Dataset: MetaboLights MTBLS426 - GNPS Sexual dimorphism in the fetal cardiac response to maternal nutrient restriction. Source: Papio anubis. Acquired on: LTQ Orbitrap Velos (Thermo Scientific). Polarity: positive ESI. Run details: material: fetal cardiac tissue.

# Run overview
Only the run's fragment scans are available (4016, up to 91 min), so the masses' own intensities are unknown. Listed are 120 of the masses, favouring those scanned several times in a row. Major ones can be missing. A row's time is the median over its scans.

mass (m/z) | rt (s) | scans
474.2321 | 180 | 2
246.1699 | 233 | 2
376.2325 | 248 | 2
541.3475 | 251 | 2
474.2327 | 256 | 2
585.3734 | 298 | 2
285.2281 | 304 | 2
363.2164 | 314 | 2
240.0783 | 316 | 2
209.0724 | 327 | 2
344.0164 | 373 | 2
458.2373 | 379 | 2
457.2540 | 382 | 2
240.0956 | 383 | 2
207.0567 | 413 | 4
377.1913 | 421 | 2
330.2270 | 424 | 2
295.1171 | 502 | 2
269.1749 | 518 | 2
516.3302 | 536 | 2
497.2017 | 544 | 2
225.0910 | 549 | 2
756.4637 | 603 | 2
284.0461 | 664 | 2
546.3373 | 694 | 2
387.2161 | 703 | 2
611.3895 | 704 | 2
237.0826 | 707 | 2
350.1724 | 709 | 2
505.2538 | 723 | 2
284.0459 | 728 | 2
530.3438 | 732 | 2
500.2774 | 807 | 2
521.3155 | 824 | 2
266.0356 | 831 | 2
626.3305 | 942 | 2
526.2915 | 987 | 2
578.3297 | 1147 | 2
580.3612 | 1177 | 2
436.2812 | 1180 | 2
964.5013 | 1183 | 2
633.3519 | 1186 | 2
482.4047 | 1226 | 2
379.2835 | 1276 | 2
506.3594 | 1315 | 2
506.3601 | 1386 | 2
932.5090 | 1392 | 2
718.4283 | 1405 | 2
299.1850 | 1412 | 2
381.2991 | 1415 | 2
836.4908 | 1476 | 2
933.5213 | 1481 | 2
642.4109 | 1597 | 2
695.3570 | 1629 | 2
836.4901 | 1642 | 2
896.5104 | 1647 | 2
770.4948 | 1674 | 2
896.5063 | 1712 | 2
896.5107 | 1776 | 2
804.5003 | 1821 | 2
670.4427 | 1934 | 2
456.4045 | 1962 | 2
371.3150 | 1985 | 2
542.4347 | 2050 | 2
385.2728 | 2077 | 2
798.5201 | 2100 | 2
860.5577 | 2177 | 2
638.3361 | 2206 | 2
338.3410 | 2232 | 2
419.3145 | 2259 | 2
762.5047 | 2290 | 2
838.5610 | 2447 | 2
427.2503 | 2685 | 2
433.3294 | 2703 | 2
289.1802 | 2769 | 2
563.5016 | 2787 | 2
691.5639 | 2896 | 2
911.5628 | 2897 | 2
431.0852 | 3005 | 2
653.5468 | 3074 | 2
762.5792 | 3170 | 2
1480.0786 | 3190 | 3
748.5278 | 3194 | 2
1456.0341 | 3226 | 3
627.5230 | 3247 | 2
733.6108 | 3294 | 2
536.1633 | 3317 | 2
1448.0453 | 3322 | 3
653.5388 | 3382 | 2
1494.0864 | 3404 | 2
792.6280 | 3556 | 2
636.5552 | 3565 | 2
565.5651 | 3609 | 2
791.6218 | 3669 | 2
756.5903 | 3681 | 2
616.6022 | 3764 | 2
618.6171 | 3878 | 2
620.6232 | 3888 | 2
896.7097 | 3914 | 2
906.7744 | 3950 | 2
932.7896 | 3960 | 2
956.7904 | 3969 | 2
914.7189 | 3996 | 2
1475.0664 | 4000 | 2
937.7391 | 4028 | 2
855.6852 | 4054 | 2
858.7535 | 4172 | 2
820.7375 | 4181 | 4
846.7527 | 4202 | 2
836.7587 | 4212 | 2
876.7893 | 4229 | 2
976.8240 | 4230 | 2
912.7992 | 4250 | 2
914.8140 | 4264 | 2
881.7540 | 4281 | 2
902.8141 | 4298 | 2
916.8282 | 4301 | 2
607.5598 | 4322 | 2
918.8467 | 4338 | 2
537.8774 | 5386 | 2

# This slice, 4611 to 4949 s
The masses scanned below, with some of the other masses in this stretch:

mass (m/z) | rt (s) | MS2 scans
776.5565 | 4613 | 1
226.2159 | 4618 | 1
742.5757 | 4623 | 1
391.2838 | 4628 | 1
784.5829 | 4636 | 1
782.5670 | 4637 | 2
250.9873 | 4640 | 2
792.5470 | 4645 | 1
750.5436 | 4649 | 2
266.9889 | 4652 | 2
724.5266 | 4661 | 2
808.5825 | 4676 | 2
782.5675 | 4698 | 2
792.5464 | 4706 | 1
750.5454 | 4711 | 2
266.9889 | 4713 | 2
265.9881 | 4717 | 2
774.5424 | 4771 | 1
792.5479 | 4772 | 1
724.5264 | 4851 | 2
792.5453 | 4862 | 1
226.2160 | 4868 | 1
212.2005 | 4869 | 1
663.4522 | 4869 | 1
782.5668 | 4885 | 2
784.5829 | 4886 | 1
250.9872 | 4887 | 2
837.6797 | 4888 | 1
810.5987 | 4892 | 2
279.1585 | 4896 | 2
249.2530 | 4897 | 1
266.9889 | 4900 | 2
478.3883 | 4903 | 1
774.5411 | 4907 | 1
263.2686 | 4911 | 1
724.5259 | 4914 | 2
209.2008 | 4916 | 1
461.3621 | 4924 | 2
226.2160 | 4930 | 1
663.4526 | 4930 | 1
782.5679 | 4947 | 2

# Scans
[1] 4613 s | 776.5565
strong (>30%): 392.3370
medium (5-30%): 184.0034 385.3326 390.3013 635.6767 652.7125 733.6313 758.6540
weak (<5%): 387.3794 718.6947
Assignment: Ion formula probably C45H79NO7P+.

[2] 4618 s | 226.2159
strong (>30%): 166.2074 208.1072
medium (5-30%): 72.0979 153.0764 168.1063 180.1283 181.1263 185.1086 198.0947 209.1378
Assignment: Ion formula probably C14H28NO+. This scan alone may not settle the call. Some main peaks are unassigned, so the spectrum may be mixed.

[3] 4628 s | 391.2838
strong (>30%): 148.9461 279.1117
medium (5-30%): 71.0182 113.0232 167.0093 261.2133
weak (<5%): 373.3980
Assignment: Ion formula probably C24H39O4+. This scan alone may not settle the call. Some main peaks are unassigned, so the spectrum may be mixed.

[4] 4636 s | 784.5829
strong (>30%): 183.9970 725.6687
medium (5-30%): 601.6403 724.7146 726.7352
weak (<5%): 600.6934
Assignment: Ion formula probably C44H83NO8P+. This scan alone may not settle the call. Some main peaks are unassigned, so the spectrum may be mixed.

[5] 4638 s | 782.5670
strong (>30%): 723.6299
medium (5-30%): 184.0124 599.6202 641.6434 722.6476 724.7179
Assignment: Ion formula probably C44H81NO8P+. This scan alone may not settle the call. Some main peaks are unassigned, so the spectrum may be mixed.

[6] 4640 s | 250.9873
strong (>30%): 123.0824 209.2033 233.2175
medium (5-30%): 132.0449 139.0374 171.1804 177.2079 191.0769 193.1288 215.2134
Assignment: Reads as inorganic or metal-containing ion. This scan alone may not settle the call.

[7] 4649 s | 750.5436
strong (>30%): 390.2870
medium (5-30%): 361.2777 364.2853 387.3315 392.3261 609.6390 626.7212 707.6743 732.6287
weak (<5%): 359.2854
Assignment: Ion formula probably C43H77NO7P+.

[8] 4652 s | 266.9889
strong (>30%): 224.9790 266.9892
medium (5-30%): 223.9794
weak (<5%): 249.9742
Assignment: Reads as inorganic or metal-containing ion.

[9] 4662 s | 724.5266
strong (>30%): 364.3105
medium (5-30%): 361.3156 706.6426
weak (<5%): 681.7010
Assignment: Composition C41H75NO7P+; not identified further. This scan alone may not settle the call.

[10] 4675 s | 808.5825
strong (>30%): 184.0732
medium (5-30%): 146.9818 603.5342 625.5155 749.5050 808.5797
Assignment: Ion formula probably C46H83NO8P+. This scan alone may not settle the call.
Fragment ions:
- m/z 184.0732 C5H15NO4P+
- m/z 603.5342 C39H71O4+
- m/z 808.5797 C46H83NO8P+ precursor

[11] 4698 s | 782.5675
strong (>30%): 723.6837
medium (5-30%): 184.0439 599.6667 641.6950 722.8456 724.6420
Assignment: Ion formula probably C44H81NO8P+. Some main peaks are unassigned, so the spectrum may be mixed.

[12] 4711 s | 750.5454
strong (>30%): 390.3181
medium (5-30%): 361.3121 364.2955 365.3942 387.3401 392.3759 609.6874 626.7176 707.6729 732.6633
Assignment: Ion formula probably C43H77NO7P+. This scan alone may not settle the call.

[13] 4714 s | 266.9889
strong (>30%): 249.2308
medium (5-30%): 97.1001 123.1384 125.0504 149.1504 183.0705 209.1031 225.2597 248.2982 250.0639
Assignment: Reads as inorganic or metal-containing ion. This scan alone may not settle the call.

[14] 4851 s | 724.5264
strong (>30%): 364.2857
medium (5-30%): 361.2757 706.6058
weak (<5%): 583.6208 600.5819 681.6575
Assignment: Composition C41H75NO7P+; not identified further. Likely class: Glycerophospholipids. This scan alone may not settle the call.
Fragment ions:
- m/z 364.2857 C22H38NO3+

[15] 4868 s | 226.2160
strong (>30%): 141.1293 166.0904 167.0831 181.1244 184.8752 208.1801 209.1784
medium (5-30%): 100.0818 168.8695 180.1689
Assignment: No formula scored well. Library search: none.

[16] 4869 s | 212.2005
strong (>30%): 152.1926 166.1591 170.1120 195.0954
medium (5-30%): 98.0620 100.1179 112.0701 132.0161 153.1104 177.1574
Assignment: Likely formula C13H25NO ([M+H]+, ion C13H26NO+). Some main peaks are unassigned, so the spectrum may be mixed.

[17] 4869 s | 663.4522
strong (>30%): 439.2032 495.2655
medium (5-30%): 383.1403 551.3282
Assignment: Likely Tris(2,4-di-tert-butylphenyl)phosphate, CC(C)(C)c1ccc(OP(=O)(Oc2ccc(C(C)(C)C)cc2C(C)(C)C)Oc2ccc(C(C)(C)C)cc2C(C)(C)C)c(C(C)(C)C)c1 or a close isomer (C42H63O4P, [M+H]+). Likely class: Organic phosphoric acids and derivatives.
Chance of each structure for C42H63O4P [M+H]+:
- Tris(2,4-di-tert-butylphenyl)phosphate, CC(C)(C)c1ccc(OP(=O)(Oc2ccc(C(C)(C)C)cc2C(C)(C)C)Oc2ccc(C(C)(C)C)cc2C(C)(C)C)c(C(C)(C)C)c1, p=43%
- tris(3,5-ditert-butylphenyl) phosphate, CC(C)(C)c1cc(OP(=O)(Oc2cc(C(C)(C)C)cc(C(C)(C)C)c2)Oc2cc(C(C)(C)C)cc(C(C)(C)C)c2)cc(C(C)(C)C)c1, p=3%
- other, p=54%
Fragment ions:
- m/z 383.1403 C22H24O4P+
- m/z 439.2032 C26H32O4P+
- m/z 495.2655 C30H40O4P+
- m/z 551.3282 C34H48O4P+

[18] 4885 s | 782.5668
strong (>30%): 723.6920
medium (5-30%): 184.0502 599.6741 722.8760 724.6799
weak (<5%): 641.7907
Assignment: Ion formula probably C44H81NO8P+. This scan alone may not settle the call. Some main peaks are unassigned, so the spectrum may be mixed.

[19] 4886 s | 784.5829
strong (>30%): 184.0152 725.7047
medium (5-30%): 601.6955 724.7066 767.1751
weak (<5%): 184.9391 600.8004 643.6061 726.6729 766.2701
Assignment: Likely the lipid PC 36:3 (C44H82NO8P, [M+H]+).
Fragment ions:
- m/z 184.0152 C7H7NO3P+

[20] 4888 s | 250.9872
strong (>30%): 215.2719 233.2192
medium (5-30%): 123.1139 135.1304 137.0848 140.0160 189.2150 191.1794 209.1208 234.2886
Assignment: Reads as inorganic or metal-containing ion. This scan alone may not settle the call.

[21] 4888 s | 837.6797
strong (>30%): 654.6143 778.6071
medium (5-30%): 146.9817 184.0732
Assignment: Likely the lipid SM 42:1;O2 (C47H95N2O6P, [M+Na]+).
Fragment ions:
- m/z 146.9817 C2H5NaO4P+
- m/z 778.6071 C44H86NNaO6P+

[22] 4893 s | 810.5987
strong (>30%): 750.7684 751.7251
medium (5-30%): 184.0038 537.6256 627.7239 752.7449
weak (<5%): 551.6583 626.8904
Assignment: Ion formula probably C46H85NO8P+. Some main peaks are unassigned, so the spectrum may be mixed.

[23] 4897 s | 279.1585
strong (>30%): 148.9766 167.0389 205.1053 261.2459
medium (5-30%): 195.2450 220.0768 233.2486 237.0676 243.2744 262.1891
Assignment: Composition C16H23O4+; not identified further. This scan alone may not settle the call. Some main peaks are unassigned, so the spectrum may be mixed.

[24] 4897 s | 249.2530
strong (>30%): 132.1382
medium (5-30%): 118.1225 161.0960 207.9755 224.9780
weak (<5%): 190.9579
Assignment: Fragments with one fitting formula: 132.1382 C7H18NO+, 118.1225 C6H16NO+. No formula scored well. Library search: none.

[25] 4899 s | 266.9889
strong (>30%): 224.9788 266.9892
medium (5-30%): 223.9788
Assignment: Reads as inorganic or metal-containing ion.

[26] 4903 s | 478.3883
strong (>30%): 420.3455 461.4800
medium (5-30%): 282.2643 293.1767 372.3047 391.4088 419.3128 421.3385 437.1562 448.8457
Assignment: Ion formula probably C29H52NO4+.

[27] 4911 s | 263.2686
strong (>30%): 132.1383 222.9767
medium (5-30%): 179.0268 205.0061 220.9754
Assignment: Ion formula probably C14H35N2O2+.
Fragment ions:
- m/z 132.1383 C7H18NO+

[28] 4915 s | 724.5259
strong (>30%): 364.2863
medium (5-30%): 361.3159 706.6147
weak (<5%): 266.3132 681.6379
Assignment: Composition C41H75NO7P+; not identified further. Likely class: Glycerophospholipids. This scan alone may not settle the call.
Fragment ions:
- m/z 364.2863 C22H38NO3+

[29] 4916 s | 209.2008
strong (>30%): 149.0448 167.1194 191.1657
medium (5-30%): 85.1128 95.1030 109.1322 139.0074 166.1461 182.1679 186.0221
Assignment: Composition C13H25N2+; not identified further. This scan alone may not settle the call. Some main peaks are unassigned, so the spectrum may be mixed.

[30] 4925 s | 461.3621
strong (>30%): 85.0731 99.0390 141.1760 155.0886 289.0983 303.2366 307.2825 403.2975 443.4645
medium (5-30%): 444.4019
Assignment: Ion formula probably C29H49O4+. This scan alone may not settle the call. Some main peaks are unassigned, so the spectrum may be mixed.

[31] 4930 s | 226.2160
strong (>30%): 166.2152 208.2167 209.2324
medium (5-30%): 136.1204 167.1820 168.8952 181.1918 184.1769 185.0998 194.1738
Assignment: Ion formula probably C14H28NO+. This scan alone may not settle the call. Some main peaks are unassigned, so the spectrum may be mixed.

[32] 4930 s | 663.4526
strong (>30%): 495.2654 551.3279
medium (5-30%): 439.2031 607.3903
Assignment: Likely Tris(2,4-di-tert-butylphenyl)phosphate, CC(C)(C)c1ccc(OP(=O)(Oc2ccc(C(C)(C)C)cc2C(C)(C)C)Oc2ccc(C(C)(C)C)cc2C(C)(C)C)c(C(C)(C)C)c1 (C42H63O4P, [M+H]+). Likely class: Organic phosphoric acids and derivatives.
Chance of each structure for C42H63O4P [M+H]+:
- Tris(2,4-di-tert-butylphenyl)phosphate, CC(C)(C)c1ccc(OP(=O)(Oc2ccc(C(C)(C)C)cc2C(C)(C)C)Oc2ccc(C(C)(C)C)cc2C(C)(C)C)c(C(C)(C)C)c1, p=80%
- tris(3,5-ditert-butylphenyl) phosphate, CC(C)(C)c1cc(OP(=O)(Oc2cc(C(C)(C)C)cc(C(C)(C)C)c2)Oc2cc(C(C)(C)C)cc(C(C)(C)C)c2)cc(C(C)(C)C)c1, p=4%
- other, p=16%
Fragment ions:
- m/z 439.2031 C26H32O4P+
- m/z 495.2654 C30H40O4P+
- m/z 551.3279 C34H48O4P+
- m/z 607.3903 C38H56O4P+

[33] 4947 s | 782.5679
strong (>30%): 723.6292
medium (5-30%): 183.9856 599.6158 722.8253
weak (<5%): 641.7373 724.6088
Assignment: Composition C42H82NNaO8P+; not identified further. This scan alone may not settle the call. Some main peaks are unassigned, so the spectrum may be mixed.

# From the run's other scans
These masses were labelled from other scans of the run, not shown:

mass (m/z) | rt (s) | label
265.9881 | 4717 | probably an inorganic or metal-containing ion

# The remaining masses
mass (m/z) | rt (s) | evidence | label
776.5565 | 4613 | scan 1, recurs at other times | tentatively C45H79NO7P+ (perhaps background, or a peak's tail)
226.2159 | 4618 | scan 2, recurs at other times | tentatively C14H28NO+ (the spectrum may be mixed) (perhaps background, or a peak's tail)
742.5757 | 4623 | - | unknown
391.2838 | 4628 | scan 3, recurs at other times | tentatively C24H39O4+ (the spectrum may be mixed) (perhaps background, or a peak's tail)
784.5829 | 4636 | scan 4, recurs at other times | tentatively C44H83NO8P+ (the spectrum may be mixed) (perhaps background, or a peak's tail)
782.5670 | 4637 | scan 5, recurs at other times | tentatively C44H81NO8P+ (the spectrum may be mixed) (perhaps background, or a peak's tail)
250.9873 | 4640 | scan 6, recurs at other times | probably an inorganic or metal-containing ion (perhaps background, or a peak's tail)
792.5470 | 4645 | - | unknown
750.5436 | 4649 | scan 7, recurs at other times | tentatively C43H77NO7P+ (perhaps background, or a peak's tail)
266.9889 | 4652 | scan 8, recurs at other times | probably an inorganic or metal-containing ion (perhaps background, or a peak's tail)
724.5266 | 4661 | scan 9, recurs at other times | probably C41H75NO7P+ (perhaps background, or a peak's tail)
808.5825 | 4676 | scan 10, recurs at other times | tentatively C46H83NO8P+ (perhaps background, or a peak's tail)
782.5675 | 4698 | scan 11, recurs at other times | tentatively C44H81NO8P+ (the spectrum may be mixed) (perhaps background, or a peak's tail)
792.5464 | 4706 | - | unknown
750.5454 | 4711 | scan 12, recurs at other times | tentatively C43H77NO7P+ (perhaps background, or a peak's tail)
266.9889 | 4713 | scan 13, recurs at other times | probably an inorganic or metal-containing ion (perhaps background, or a peak's tail)
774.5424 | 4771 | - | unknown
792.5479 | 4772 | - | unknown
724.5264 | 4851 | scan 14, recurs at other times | probably C41H75NO7P+ (perhaps background, or a peak's tail)
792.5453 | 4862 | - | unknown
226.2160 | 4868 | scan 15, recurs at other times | unknown (perhaps background, or a peak's tail)
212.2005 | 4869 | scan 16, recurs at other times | probably C13H25NO [M+H]+ (the spectrum may be mixed) (perhaps background, or a peak's tail)
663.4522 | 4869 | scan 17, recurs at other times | likely Tris(2,4-di-tert-butylphenyl)phosphate or an isomer, C42H63O4P [M+H]+, usually a lab contaminant (perhaps background, or a peak's tail)
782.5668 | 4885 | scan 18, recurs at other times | tentatively C44H81NO8P+ (the spectrum may be mixed) (perhaps background, or a peak's tail)
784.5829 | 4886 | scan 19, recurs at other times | likely PC 36:3, C44H82NO8P [M+H]+ (perhaps background, or a peak's tail)
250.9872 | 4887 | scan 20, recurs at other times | probably an inorganic or metal-containing ion (perhaps background, or a peak's tail)
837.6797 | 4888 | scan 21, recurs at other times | likely SM 42:1;O2, C47H95N2O6P [M+Na]+ (perhaps background, or a peak's tail)
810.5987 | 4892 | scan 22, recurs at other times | tentatively C46H85NO8P+ (the spectrum may be mixed) (perhaps background, or a peak's tail)
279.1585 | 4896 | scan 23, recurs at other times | probably C16H23O4+ (the spectrum may be mixed) (perhaps background, or a peak's tail)
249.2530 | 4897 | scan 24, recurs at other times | unknown (perhaps background, or a peak's tail)
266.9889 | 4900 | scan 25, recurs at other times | probably an inorganic or metal-containing ion (perhaps background, or a peak's tail)
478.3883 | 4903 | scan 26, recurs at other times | tentatively C29H52NO4+ (perhaps background, or a peak's tail)
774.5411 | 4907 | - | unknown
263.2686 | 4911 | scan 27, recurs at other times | tentatively C14H35N2O2+ (perhaps background, or a peak's tail)
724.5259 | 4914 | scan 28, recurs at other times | probably C41H75NO7P+ (perhaps background, or a peak's tail)
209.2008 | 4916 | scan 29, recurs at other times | probably C13H25N2+ (the spectrum may be mixed) (perhaps background, or a peak's tail)
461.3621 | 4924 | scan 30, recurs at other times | tentatively C29H49O4+ (the spectrum may be mixed) (perhaps background, or a peak's tail)
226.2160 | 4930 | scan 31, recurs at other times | tentatively C14H28NO+ (the spectrum may be mixed) (perhaps background, or a peak's tail)
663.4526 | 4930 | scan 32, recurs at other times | likely Tris(2,4-di-tert-butylphenyl)phosphate, C42H63O4P [M+H]+, usually a lab contaminant (perhaps background, or a peak's tail)
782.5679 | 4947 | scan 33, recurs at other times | probably C42H82NNaO8P+ (the spectrum may be mixed) (perhaps background, or a peak's tail)